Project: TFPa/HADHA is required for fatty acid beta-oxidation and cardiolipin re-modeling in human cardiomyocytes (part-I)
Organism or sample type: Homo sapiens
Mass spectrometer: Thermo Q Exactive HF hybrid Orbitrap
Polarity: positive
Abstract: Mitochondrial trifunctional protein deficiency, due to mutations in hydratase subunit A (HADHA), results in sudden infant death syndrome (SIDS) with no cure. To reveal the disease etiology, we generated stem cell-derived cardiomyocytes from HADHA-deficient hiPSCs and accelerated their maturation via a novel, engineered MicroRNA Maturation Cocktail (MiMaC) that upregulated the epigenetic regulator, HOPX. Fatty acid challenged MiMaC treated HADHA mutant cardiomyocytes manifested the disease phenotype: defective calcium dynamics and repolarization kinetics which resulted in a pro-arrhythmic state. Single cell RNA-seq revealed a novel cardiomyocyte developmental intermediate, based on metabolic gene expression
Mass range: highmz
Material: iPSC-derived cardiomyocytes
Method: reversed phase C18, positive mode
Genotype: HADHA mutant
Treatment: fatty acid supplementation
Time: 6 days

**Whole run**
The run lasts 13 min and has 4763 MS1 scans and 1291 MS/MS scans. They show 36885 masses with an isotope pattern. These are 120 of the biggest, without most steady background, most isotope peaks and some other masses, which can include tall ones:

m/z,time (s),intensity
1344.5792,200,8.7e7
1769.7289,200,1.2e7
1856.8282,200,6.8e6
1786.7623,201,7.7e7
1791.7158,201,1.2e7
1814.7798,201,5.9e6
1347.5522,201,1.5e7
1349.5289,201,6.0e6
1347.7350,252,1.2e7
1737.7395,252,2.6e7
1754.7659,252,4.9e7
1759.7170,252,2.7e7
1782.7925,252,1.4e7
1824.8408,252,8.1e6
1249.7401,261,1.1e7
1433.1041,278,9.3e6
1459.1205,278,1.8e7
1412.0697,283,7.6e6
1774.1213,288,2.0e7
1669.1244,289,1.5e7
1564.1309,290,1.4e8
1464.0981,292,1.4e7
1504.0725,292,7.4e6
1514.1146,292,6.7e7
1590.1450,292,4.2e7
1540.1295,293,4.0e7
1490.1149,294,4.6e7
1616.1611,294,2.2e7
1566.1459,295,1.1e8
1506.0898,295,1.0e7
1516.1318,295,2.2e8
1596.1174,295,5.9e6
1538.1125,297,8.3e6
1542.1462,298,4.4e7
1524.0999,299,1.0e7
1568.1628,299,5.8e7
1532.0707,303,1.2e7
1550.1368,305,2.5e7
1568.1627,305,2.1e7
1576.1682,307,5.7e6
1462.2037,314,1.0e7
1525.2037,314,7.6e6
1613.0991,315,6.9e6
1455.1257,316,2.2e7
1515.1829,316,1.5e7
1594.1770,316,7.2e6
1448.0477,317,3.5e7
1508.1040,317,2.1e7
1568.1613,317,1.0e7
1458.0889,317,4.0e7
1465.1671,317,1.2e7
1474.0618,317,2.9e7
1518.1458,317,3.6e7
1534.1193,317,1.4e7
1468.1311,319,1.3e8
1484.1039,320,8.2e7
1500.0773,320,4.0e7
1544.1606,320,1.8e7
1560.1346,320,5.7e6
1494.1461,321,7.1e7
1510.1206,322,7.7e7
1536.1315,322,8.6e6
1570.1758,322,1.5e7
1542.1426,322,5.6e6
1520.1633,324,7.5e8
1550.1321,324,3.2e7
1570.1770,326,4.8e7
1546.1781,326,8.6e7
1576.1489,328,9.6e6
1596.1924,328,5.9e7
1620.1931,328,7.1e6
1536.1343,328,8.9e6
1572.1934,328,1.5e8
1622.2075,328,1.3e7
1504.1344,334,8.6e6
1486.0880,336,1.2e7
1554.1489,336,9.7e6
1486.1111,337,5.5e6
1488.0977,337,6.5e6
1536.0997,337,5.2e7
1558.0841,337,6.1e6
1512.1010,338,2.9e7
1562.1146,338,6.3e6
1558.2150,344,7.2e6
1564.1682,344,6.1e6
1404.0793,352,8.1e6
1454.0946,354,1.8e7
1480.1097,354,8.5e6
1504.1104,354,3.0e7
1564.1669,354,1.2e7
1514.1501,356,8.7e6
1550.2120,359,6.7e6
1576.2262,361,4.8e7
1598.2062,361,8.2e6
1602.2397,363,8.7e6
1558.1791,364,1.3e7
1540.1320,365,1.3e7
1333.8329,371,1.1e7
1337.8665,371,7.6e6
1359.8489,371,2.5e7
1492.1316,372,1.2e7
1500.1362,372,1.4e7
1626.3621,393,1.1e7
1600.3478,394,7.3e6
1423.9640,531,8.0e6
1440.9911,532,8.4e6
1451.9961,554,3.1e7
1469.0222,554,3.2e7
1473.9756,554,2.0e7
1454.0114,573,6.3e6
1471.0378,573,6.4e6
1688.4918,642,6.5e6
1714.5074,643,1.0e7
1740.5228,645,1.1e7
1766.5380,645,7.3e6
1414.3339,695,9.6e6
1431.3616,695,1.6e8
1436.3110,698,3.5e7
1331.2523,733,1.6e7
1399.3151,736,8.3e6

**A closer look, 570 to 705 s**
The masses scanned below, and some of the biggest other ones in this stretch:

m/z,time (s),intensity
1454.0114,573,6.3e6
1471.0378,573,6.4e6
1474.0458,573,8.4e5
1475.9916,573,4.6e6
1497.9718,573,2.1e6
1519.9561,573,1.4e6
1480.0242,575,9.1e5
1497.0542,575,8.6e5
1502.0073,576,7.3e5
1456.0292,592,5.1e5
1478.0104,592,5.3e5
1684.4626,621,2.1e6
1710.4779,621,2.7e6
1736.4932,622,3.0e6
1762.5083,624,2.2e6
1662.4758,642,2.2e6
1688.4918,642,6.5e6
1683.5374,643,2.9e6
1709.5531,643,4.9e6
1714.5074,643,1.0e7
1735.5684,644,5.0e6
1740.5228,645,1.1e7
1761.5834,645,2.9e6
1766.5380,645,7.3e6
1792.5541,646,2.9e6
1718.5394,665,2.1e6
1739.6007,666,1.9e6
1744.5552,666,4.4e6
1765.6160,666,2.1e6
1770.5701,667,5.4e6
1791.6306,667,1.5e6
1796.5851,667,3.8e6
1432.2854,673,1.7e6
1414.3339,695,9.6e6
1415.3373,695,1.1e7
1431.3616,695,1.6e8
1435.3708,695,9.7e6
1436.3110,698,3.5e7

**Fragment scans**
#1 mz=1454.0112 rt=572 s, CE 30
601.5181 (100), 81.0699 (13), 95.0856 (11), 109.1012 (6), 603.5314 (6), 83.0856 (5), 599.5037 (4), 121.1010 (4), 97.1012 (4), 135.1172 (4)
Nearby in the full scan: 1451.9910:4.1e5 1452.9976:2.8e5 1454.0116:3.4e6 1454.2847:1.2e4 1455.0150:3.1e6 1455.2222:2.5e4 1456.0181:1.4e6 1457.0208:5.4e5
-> The ion is C81H147O17P2+. Some main peaks are unassigned, so the spectrum may be mixed.

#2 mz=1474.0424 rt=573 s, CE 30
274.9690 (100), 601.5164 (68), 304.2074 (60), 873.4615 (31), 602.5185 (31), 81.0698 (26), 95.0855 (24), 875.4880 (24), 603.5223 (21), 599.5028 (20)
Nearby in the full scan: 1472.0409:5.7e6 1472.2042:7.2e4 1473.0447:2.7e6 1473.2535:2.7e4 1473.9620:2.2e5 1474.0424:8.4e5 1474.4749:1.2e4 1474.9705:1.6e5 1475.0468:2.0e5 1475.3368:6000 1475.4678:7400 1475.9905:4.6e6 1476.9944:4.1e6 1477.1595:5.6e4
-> Low-mass fragments fit 95.0855 C7H11+, 81.0698 C6H9+. No formula scored well. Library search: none.

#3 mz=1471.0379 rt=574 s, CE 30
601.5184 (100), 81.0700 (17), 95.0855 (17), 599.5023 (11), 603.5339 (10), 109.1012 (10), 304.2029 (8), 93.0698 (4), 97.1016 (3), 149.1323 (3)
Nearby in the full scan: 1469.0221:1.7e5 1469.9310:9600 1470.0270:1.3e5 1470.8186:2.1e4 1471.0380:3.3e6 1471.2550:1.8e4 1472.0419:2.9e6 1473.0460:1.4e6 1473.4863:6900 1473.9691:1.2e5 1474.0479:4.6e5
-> Comes out with scan 1, and together they fit one molecule, C81H146O17P2, as [M+H]+ there and [M+NH4]+ here. That would make the ion C81H150NO17P2+.

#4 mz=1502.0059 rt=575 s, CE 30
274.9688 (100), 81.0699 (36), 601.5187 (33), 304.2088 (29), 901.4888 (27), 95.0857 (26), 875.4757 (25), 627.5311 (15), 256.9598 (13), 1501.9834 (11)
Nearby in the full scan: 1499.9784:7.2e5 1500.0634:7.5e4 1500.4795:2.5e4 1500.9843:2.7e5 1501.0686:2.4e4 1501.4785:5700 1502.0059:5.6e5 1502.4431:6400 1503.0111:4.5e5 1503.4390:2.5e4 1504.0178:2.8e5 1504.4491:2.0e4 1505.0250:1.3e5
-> A weak lead: CL 74:7, C83H148O17P2, [M+Na]+. Another ion of the same compound would help confirm this. Estimated probability 0.69.
Peak formulas, by exact mass: 81.0699: C6H9+; 95.0857: C7H11+; 274.9688: C3H10NaO9P2+

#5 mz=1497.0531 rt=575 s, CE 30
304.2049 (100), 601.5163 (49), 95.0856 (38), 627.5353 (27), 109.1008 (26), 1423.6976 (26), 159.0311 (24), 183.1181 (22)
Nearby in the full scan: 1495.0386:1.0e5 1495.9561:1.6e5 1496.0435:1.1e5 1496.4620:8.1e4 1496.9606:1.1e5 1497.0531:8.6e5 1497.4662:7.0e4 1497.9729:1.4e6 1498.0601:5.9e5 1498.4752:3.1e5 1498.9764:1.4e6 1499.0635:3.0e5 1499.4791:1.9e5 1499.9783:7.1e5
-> Comes out with scan 4, and the two masses fit one molecule, C83H148O17P2, as [M+Na]+ there and [M+NH4]+ here. The ion is then C83H152NO17P2+.
Peak formulas, by exact mass: 95.0856: C7H11+; 109.1008: C8H13+; 159.0311: C9H5NO2+•

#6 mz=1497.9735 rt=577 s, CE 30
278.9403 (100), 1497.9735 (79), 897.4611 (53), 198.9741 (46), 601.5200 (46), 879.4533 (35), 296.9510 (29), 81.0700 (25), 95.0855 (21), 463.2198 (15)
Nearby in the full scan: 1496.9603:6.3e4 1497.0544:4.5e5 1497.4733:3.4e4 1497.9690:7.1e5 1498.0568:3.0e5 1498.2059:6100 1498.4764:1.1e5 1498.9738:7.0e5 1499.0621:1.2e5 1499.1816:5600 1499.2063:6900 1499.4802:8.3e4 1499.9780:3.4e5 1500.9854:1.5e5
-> Appears at about the same time as scan 1, and together they fit one molecule, C81H146O17P2, as [M+H]+ there and [M+2Na-H]+ here. Without that clue: Low-mass fragments fit 95.0855 C7H11+, 81.0700 C6H9+. No formula scored well. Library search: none.

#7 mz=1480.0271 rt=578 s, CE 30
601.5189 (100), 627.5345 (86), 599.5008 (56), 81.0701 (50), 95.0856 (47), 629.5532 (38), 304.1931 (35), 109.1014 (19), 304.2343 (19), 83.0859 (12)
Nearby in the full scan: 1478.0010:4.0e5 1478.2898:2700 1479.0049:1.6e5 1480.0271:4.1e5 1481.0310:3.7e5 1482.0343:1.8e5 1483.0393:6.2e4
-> Elutes with scan 4, and together they fit one molecule, C83H148O17P2, as [M+Na]+ there and [M+H]+ here. So this ion is probably C83H149O17P2+.

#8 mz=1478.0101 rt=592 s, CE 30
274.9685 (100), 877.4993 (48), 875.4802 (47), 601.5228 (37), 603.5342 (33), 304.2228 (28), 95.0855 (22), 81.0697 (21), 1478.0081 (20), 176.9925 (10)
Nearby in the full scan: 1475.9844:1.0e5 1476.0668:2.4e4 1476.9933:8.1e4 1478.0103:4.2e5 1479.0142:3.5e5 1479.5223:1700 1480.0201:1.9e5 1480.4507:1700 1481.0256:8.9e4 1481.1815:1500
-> Best ion formula, uncertain: C81H148NaO17P2+.

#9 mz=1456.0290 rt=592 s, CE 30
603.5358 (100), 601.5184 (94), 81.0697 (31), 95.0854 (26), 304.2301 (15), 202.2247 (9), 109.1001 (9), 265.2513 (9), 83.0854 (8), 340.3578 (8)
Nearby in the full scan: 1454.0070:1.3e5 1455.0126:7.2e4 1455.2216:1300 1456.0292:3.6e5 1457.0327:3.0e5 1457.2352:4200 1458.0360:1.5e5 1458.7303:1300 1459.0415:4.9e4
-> The ion is C81H149O17P2+. Some main peaks are unassigned, so the spectrum may be mixed.

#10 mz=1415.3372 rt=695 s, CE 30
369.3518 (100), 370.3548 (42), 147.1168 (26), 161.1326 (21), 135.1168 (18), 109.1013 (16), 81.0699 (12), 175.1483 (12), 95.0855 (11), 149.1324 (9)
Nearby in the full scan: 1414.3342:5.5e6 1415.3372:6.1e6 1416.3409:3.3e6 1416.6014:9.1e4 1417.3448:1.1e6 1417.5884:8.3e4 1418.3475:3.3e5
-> Low-mass fragments fit 161.1326 C12H17+, 149.1324 C11H17+, 147.1168 C11H15+, 135.1168 C10H15+, 109.1013 C8H13+, 95.0855 C7H11+, 81.0699 C6H9+. No formula scored well. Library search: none.

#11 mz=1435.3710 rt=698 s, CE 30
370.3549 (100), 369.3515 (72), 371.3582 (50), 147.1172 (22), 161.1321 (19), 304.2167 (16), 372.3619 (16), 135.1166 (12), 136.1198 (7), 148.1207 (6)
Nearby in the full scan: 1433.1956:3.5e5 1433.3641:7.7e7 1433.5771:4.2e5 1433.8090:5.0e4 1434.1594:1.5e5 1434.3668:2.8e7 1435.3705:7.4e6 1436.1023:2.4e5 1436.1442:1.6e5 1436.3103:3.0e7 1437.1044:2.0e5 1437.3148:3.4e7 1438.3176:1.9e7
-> Low-mass fragments fit 161.1321 C12H17+, 147.1172 C11H15+, 135.1166 C10H15+. No formula scored well. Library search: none.

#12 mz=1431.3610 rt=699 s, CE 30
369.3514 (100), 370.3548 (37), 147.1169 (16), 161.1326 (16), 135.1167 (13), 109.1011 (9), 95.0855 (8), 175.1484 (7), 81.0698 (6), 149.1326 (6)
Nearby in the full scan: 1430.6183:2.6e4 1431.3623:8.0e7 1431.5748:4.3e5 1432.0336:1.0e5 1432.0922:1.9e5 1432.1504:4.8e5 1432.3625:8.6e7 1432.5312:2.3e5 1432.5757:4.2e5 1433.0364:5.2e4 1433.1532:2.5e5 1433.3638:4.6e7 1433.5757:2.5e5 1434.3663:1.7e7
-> Low-mass fragments fit 161.1326 C12H17+, 149.1326 C11H17+, 147.1169 C11H15+, 135.1167 C10H15+, 109.1011 C8H13+, 95.0855 C7H11+, 81.0698 C6H9+. No formula scored well. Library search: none.

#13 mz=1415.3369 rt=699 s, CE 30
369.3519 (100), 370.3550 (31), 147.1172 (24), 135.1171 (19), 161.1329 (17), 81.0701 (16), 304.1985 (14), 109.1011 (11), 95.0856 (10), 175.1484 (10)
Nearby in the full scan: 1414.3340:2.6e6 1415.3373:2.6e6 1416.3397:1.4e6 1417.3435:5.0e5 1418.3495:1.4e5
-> Low-mass fragments fit 161.1329 C12H17+, 147.1172 C11H15+, 135.1171 C10H15+, 109.1011 C8H13+, 95.0856 C7H11+, 81.0701 C6H9+. No formula scored well. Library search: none.

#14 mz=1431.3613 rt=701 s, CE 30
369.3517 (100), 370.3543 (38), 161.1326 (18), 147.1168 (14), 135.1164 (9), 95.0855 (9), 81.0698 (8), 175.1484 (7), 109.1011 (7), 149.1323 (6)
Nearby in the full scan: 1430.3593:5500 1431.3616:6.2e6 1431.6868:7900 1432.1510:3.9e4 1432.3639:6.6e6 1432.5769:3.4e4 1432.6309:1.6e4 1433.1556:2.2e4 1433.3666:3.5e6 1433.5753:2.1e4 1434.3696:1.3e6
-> Low-mass fragments fit 161.1326 C12H17+, 149.1323 C11H17+, 147.1168 C11H15+, 135.1164 C10H15+, 109.1011 C8H13+, 95.0855 C7H11+, 81.0698 C6H9+. No formula scored well. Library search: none.

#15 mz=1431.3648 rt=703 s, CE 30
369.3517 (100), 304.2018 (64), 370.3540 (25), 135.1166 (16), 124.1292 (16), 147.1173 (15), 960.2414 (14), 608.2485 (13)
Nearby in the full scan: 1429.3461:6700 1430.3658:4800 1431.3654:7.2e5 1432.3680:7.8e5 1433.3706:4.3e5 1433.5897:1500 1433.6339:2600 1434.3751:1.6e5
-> Low-mass fragments fit 147.1173 C11H15+, 135.1166 C10H15+. No formula scored well. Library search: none.

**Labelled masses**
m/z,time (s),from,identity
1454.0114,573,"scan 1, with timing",probably [M+H]+ of the molecule that gives 1471.0378 (C81H146O17P2)
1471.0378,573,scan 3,"probably C81H150NO17P2+ (the spectrum may be mixed), which with 1454.0114, 1475.9916 and 1497.9718 fits [M+NH4]+ of C81H146O17P2"
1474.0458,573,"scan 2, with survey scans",probably an isotope peak of 1471.0378
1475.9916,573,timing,probably [M+Na]+ of the molecule that gives 1471.0378 (C81H146O17P2)
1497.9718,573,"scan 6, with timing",probably [M+2Na-H]+ of the molecule that gives 1471.0378 (C81H146O17P2)
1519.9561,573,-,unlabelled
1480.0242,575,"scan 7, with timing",probably [M+H]+ of the molecule that gives 1502.0073 (tentatively CL 74:7)
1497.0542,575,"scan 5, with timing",probably [M+NH4]+ of the molecule that gives 1502.0073 (tentatively CL 74:7)
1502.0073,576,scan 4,"tentatively CL 74:7, C83H148O17P2 [M+Na]+"
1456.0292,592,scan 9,probably C81H149O17P2+ (the spectrum may be mixed)
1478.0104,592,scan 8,tentatively C81H148NaO17P2+
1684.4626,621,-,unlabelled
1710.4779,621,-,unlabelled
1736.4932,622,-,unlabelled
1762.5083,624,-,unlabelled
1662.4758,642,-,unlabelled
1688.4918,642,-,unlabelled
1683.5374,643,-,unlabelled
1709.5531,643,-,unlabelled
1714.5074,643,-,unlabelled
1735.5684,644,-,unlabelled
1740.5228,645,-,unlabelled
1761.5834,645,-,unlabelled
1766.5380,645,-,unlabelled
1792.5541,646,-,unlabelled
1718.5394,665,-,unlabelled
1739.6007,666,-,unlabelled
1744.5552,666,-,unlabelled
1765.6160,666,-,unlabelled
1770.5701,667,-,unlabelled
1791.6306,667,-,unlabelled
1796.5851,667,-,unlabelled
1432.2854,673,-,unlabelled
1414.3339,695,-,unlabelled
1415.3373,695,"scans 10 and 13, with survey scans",probably an isotope peak of 1414.3339
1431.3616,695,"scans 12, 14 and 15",unlabelled
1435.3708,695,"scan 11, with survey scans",probably an isotope peak of 1431.3616
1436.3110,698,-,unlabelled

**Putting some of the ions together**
- At 573 s, 4 masses probably come from one molecule, C81H146O17P2: 1471.0378 [M+NH4]+, 1454.0114 [M+H]+, 1475.9916 [M+Na]+ and 1497.9718 [M+2Na-H]+.
- At 576 s, 3 masses probably come from one molecule, tentatively CL 74:7 (C83H148O17P2): 1502.0073 [M+Na]+, 1480.0242 [M+H]+ and 1497.0542 [M+NH4]+.